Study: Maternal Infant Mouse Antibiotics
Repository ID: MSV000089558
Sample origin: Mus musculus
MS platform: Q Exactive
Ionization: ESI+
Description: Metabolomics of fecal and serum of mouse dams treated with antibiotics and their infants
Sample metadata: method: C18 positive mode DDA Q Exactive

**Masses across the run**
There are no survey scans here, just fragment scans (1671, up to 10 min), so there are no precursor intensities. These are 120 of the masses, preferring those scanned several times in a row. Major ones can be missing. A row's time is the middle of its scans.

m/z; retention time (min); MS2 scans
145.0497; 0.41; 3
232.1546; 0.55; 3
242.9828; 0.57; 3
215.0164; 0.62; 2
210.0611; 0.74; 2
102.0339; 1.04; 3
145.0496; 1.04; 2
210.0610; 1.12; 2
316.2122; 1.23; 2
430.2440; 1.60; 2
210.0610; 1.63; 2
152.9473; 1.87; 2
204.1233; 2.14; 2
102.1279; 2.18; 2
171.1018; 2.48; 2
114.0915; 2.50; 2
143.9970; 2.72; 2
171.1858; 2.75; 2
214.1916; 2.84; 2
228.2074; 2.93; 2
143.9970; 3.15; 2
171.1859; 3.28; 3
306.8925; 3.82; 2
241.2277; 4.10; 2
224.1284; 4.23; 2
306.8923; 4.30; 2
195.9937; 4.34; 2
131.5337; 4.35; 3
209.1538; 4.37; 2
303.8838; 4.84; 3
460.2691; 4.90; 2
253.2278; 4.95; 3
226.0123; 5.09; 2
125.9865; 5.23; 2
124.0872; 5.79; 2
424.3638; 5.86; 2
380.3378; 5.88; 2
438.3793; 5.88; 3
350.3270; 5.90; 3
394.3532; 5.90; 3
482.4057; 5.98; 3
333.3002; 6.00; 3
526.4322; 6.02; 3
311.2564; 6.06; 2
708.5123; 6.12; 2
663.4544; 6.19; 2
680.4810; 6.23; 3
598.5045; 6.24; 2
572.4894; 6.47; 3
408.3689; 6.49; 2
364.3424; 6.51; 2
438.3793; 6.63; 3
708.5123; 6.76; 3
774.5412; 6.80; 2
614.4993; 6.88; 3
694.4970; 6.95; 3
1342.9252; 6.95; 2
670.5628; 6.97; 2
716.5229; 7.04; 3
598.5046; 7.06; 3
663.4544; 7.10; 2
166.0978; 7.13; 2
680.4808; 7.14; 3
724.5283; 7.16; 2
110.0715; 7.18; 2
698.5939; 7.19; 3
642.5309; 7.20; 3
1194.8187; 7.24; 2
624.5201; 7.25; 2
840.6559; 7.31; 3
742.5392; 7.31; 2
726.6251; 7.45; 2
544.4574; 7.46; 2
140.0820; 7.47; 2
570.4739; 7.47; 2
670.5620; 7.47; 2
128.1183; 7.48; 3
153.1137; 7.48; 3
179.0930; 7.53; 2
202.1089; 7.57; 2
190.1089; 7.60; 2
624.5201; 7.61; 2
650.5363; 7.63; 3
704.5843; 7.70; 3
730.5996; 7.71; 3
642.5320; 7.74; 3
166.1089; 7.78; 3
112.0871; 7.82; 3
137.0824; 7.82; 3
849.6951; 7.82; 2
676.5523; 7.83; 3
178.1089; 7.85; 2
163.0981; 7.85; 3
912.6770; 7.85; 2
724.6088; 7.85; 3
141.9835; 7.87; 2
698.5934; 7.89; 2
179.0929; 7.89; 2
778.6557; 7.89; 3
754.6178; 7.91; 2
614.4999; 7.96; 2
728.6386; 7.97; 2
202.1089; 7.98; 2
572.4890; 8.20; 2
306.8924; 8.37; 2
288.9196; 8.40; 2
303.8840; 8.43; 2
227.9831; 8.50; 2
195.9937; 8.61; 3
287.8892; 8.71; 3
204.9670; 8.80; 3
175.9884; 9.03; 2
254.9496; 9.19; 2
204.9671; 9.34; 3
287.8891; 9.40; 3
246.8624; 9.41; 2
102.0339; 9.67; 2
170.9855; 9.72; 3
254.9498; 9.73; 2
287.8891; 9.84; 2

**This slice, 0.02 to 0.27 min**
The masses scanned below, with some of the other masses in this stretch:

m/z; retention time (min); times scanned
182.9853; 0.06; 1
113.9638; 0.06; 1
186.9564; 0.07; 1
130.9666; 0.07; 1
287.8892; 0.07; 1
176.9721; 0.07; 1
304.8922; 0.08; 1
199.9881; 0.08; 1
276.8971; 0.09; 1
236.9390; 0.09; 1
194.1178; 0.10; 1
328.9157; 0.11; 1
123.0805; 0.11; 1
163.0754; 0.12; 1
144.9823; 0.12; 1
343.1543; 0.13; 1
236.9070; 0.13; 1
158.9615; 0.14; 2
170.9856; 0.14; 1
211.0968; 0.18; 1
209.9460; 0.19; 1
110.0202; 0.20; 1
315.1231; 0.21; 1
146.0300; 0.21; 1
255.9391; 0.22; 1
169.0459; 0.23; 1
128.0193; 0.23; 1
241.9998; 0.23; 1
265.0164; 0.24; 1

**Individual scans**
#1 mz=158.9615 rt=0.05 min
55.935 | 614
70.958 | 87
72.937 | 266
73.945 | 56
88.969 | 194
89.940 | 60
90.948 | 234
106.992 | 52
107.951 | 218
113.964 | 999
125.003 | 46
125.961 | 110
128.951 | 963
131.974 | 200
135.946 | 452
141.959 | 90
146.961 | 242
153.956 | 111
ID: Likely salt cluster ion. Estimated probability 0.80.

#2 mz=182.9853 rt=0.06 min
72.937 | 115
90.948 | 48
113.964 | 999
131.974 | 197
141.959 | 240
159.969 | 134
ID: Likely inorganic or metal-containing ion. Estimated probability 0.80.

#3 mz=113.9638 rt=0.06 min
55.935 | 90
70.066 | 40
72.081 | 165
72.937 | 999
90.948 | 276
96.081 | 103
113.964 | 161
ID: Reads as iron adduct ion (FeC2H4NO+). Estimated probability 0.97.

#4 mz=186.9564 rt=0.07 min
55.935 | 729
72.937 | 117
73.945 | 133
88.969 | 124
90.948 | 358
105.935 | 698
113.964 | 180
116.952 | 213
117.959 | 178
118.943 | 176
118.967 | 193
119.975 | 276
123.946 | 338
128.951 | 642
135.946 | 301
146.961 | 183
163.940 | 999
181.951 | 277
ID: Likely inorganic or metal-containing ion. Estimated probability 0.80.

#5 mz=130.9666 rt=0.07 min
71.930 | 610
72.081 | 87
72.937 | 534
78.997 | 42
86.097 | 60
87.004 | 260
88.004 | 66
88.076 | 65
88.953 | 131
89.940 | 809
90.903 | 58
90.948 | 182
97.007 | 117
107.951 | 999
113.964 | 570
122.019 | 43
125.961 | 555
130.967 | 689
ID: Reads as iron adduct ion (FeC2H5NO2+). Estimated probability 0.97.

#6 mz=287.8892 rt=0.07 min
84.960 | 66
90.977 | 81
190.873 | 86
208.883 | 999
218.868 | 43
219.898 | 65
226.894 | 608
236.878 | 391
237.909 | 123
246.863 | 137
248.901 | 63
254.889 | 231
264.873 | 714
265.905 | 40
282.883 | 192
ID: Likely inorganic or metal-containing ion. Estimated probability 0.80.

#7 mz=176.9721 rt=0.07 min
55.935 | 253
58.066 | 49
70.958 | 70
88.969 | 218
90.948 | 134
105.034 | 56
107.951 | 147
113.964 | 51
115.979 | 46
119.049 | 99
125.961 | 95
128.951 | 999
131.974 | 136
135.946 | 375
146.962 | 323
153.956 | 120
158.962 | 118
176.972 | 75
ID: Likely inorganic or metal-containing ion. Estimated probability 0.80.

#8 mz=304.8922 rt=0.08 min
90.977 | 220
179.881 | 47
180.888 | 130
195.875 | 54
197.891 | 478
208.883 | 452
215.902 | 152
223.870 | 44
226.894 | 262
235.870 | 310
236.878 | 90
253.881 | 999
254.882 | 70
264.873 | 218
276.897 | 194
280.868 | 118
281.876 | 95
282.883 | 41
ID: Likely inorganic or metal-containing ion. Estimated probability 0.80.

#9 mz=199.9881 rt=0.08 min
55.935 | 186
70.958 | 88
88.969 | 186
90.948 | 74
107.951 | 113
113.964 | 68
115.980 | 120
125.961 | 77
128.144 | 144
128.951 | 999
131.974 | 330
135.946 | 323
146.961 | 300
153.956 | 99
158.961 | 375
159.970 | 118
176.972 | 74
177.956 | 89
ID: Likely inorganic or metal-containing ion. Estimated probability 0.80.

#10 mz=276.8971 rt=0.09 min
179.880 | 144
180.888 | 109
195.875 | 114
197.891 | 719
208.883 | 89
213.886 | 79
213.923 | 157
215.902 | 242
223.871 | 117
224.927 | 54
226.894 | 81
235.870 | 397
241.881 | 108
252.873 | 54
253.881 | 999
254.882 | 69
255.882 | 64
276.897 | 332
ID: Likely inorganic or metal-containing ion. Estimated probability 0.80.

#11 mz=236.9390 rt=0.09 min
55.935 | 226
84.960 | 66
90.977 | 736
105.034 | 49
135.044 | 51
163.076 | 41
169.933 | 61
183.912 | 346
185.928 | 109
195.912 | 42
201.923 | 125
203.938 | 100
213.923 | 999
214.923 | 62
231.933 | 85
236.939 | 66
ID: Likely inorganic or metal-containing ion. Estimated probability 0.80.

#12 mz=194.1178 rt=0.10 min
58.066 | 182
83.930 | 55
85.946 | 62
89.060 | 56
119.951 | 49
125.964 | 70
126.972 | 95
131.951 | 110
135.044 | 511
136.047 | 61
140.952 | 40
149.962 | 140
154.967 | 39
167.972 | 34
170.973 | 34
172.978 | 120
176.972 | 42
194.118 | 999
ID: Tentative composition C11H16NO2+. Estimated probability 0.66.
Peak formulas, by exact mass: 194.118: C11H16NO2+ precursor; 135.044: C8H7O2+ (loss of C3H9N); 58.066: C3H8N+
Possible structures for C11H16NO2 [M]+ (probability): (3-carboxyphenyl)methyl-trimethylazanium, C[N+](C)(C)Cc1cccc(C(=O)O)c1: 36%; (4-carboxyphenyl)methyl-trimethylazanium, C[N+](C)(C)Cc1ccc(C(=O)O)cc1: 5%; something else: 59%

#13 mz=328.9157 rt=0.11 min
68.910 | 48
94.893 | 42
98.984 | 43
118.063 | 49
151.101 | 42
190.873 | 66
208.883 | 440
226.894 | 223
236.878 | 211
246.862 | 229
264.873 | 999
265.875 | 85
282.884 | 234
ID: Likely inorganic or metal-containing ion. Estimated probability 0.80.

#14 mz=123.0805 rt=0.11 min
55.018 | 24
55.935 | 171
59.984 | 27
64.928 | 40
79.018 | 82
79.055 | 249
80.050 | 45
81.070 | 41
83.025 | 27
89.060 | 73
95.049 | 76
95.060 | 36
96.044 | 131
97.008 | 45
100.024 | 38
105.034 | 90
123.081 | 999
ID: Ion formula C8H11O+; adduct and structure open. A better scan would help confirm this.

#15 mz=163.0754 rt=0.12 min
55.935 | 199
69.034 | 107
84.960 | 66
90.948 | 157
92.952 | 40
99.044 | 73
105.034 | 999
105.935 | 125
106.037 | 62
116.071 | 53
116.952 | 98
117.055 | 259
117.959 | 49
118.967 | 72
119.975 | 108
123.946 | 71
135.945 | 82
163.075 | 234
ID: Tentative composition C10H11O2+. May be an in-source fragment. Estimated probability 0.90.
Peak formulas, by exact mass: 163.075: C10H11O2+ precursor; 105.034: C7H5O+ (loss of C3H6O); 99.044: C5H7O2+ (loss of C5H4); 69.034: C4H5O+ (loss of C6H6O)

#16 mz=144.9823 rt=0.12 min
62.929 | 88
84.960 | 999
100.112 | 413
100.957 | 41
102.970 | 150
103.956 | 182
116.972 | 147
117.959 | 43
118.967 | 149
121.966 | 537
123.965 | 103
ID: Likely inorganic or metal-containing ion. Estimated probability 0.80.

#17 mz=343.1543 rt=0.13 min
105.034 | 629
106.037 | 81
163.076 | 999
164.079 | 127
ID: Tentatively Di(propylene glycol) dibenzoate, CC(COCC(C)OC(=O)c1ccccc1)OC(=O)c1ccccc1 (C20H22O5, [M+H]+). Estimated probability 0.61.
Peak formulas, by exact mass: 163.076: C10H11O2+; 105.034: C7H5O+
Possible structures for C20H22O5 [M+H]+ (probability): Di(propylene glycol) dibenzoate, CC(COCC(C)OC(=O)c1ccccc1)OC(=O)c1ccccc1: 61%; 2-(2-benzoyloxypropoxy)propyl benzoate, CC(COC(=O)c1ccccc1)OCC(C)OC(=O)c1ccccc1: 11%; 3-(3-benzoyloxypropoxy)propyl benzoate, O=C(OCCCOCCCOC(=O)c1ccccc1)c1ccccc1: 10%; 2-(1-benzoyloxypropan-2-yloxy)propyl benzoate, CC(COC(=O)c1ccccc1)OC(C)COC(=O)c1ccccc1: 9%; something else: 9%

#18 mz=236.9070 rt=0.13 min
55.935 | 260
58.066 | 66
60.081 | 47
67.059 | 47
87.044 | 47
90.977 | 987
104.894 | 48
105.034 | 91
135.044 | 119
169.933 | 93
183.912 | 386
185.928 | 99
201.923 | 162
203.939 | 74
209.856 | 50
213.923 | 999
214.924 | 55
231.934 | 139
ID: Likely inorganic or metal-containing ion. Estimated probability 0.80.

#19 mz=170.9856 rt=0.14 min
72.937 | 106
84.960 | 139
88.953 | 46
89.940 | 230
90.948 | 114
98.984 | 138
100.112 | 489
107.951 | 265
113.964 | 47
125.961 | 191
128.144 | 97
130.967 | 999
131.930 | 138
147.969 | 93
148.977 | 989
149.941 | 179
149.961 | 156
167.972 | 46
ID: Likely inorganic or metal-containing ion. Estimated probability 0.80.

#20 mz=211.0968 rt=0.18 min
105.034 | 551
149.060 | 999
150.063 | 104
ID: [M+H]+ of C11H14O4, probably 2-(2-Hydroxyethoxy)ethyl benzoate, O=C(OCCOCCO)c1ccccc1. Estimated probability 0.77. Class: Benzene and substituted derivatives. A better scan would help confirm this.
Peak formulas, by exact mass: 149.060: C9H9O2+ (loss of C2H6O2); 105.034: C7H5O+ benzoyl
Possible structures for C11H14O4 [M+H]+ (probability): 2-(2-Hydroxyethoxy)ethyl benzoate, O=C(OCCOCCO)c1ccccc1: 77%; something else: 23%

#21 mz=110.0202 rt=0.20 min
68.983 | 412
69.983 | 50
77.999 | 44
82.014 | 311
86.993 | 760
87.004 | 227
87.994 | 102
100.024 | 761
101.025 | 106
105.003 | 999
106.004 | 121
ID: Likely inorganic or metal-containing ion. Estimated probability 0.65.

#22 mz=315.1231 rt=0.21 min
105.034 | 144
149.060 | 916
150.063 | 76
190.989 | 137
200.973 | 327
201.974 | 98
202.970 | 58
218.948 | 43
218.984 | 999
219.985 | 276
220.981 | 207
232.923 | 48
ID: Ion formula C18H19O5+; adduct and structure open. Some main peaks are unassigned, so the spectrum may be mixed.

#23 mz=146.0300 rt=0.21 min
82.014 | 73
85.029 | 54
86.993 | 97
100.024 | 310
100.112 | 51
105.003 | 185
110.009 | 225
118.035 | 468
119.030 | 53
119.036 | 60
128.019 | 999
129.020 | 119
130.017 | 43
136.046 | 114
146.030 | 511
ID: Reads as magnesium adduct ion (MgC3H8NO4+). Estimated probability 0.95.

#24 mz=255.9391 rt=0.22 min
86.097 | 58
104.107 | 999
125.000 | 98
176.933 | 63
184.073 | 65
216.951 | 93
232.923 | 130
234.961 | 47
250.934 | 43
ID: Likely inorganic or metal-containing ion. A better scan would help confirm this. Estimated probability 0.78.

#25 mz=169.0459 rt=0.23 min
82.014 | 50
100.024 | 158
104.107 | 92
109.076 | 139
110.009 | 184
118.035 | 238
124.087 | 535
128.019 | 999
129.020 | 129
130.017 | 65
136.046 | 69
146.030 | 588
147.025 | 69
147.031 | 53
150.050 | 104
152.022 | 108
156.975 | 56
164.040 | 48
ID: Reads as magnesium adduct ion (MgC5H9N2O3+). A better scan would help confirm this. Estimated probability 0.91.

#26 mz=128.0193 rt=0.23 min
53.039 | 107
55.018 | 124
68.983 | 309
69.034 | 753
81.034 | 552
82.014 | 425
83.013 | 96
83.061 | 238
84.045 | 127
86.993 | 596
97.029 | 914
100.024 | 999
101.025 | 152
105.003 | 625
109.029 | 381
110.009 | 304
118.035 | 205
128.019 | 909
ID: Reads as magnesium adduct ion (MgC3H6NO3+). A better scan would help confirm this. Estimated probability 0.90.

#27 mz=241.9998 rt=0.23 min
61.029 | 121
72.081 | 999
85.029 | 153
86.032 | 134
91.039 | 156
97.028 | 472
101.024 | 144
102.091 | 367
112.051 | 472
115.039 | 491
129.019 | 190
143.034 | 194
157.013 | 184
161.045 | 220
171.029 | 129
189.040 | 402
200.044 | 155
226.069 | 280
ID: Likely inorganic or metal-containing ion. A better scan would help confirm this. Estimated probability 0.78.

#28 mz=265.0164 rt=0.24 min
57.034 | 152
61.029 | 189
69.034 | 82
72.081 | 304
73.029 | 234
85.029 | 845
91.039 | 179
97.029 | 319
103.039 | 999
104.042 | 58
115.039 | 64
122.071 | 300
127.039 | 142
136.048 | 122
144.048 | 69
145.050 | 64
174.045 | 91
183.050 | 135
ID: Likely inorganic or metal-containing ion. A better scan would help confirm this. Estimated probability 0.77.

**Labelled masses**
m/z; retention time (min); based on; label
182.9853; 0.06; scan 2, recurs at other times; probably an inorganic or metal-containing ion (perhaps background, or a peak's tail)
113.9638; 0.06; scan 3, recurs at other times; probably an iron adduct ion (perhaps background, or a peak's tail)
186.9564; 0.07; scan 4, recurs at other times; probably an inorganic or metal-containing ion (perhaps background, or a peak's tail)
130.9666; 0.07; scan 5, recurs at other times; probably an iron adduct ion (perhaps background, or a peak's tail)
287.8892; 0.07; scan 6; probably an inorganic or metal-containing ion
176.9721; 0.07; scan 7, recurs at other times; probably an inorganic or metal-containing ion (perhaps background, or a peak's tail)
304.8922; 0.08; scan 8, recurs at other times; probably an inorganic or metal-containing ion (perhaps background, or a peak's tail)
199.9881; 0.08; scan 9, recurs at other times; probably an inorganic or metal-containing ion (perhaps background, or a peak's tail)
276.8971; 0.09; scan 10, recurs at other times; probably an inorganic or metal-containing ion (perhaps background, or a peak's tail)
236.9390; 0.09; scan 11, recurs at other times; probably an inorganic or metal-containing ion (perhaps background, or a peak's tail)
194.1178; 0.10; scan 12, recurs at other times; tentatively C11H16NO2+ (perhaps background, or a peak's tail)
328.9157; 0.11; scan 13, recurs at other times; probably an inorganic or metal-containing ion (perhaps background, or a peak's tail)
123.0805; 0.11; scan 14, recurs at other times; probably C8H11O+ (perhaps background, or a peak's tail)
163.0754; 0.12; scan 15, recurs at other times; tentatively C10H11O2+ (perhaps background, or a peak's tail)
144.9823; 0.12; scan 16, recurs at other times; probably an inorganic or metal-containing ion (perhaps background, or a peak's tail)
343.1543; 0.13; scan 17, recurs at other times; tentatively Di(propylene glycol) dibenzoate, C20H22O5 [M+H]+, usually a lab contaminant (perhaps background, or a peak's tail)
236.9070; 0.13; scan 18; probably an inorganic or metal-containing ion
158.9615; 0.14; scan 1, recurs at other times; probably a salt cluster ion (perhaps background, or a peak's tail)
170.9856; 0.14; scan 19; probably an inorganic or metal-containing ion
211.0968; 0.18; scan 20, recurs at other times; likely 2-(2-Hydroxyethoxy)ethyl benzoate, C11H14O4 [M+H]+, usually a lab contaminant (perhaps background, or a peak's tail)
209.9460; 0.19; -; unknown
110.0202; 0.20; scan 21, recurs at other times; probably an inorganic or metal-containing ion (perhaps background, or a peak's tail)
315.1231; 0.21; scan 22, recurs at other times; probably C18H19O5+ (the spectrum may be mixed) (perhaps background, or a peak's tail)
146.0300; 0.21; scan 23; probably a magnesium adduct ion
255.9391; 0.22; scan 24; probably an inorganic or metal-containing ion
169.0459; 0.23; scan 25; probably a magnesium adduct ion
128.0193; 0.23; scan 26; probably a magnesium adduct ion
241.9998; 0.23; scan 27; probably an inorganic or metal-containing ion
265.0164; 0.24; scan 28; probably an inorganic or metal-containing ion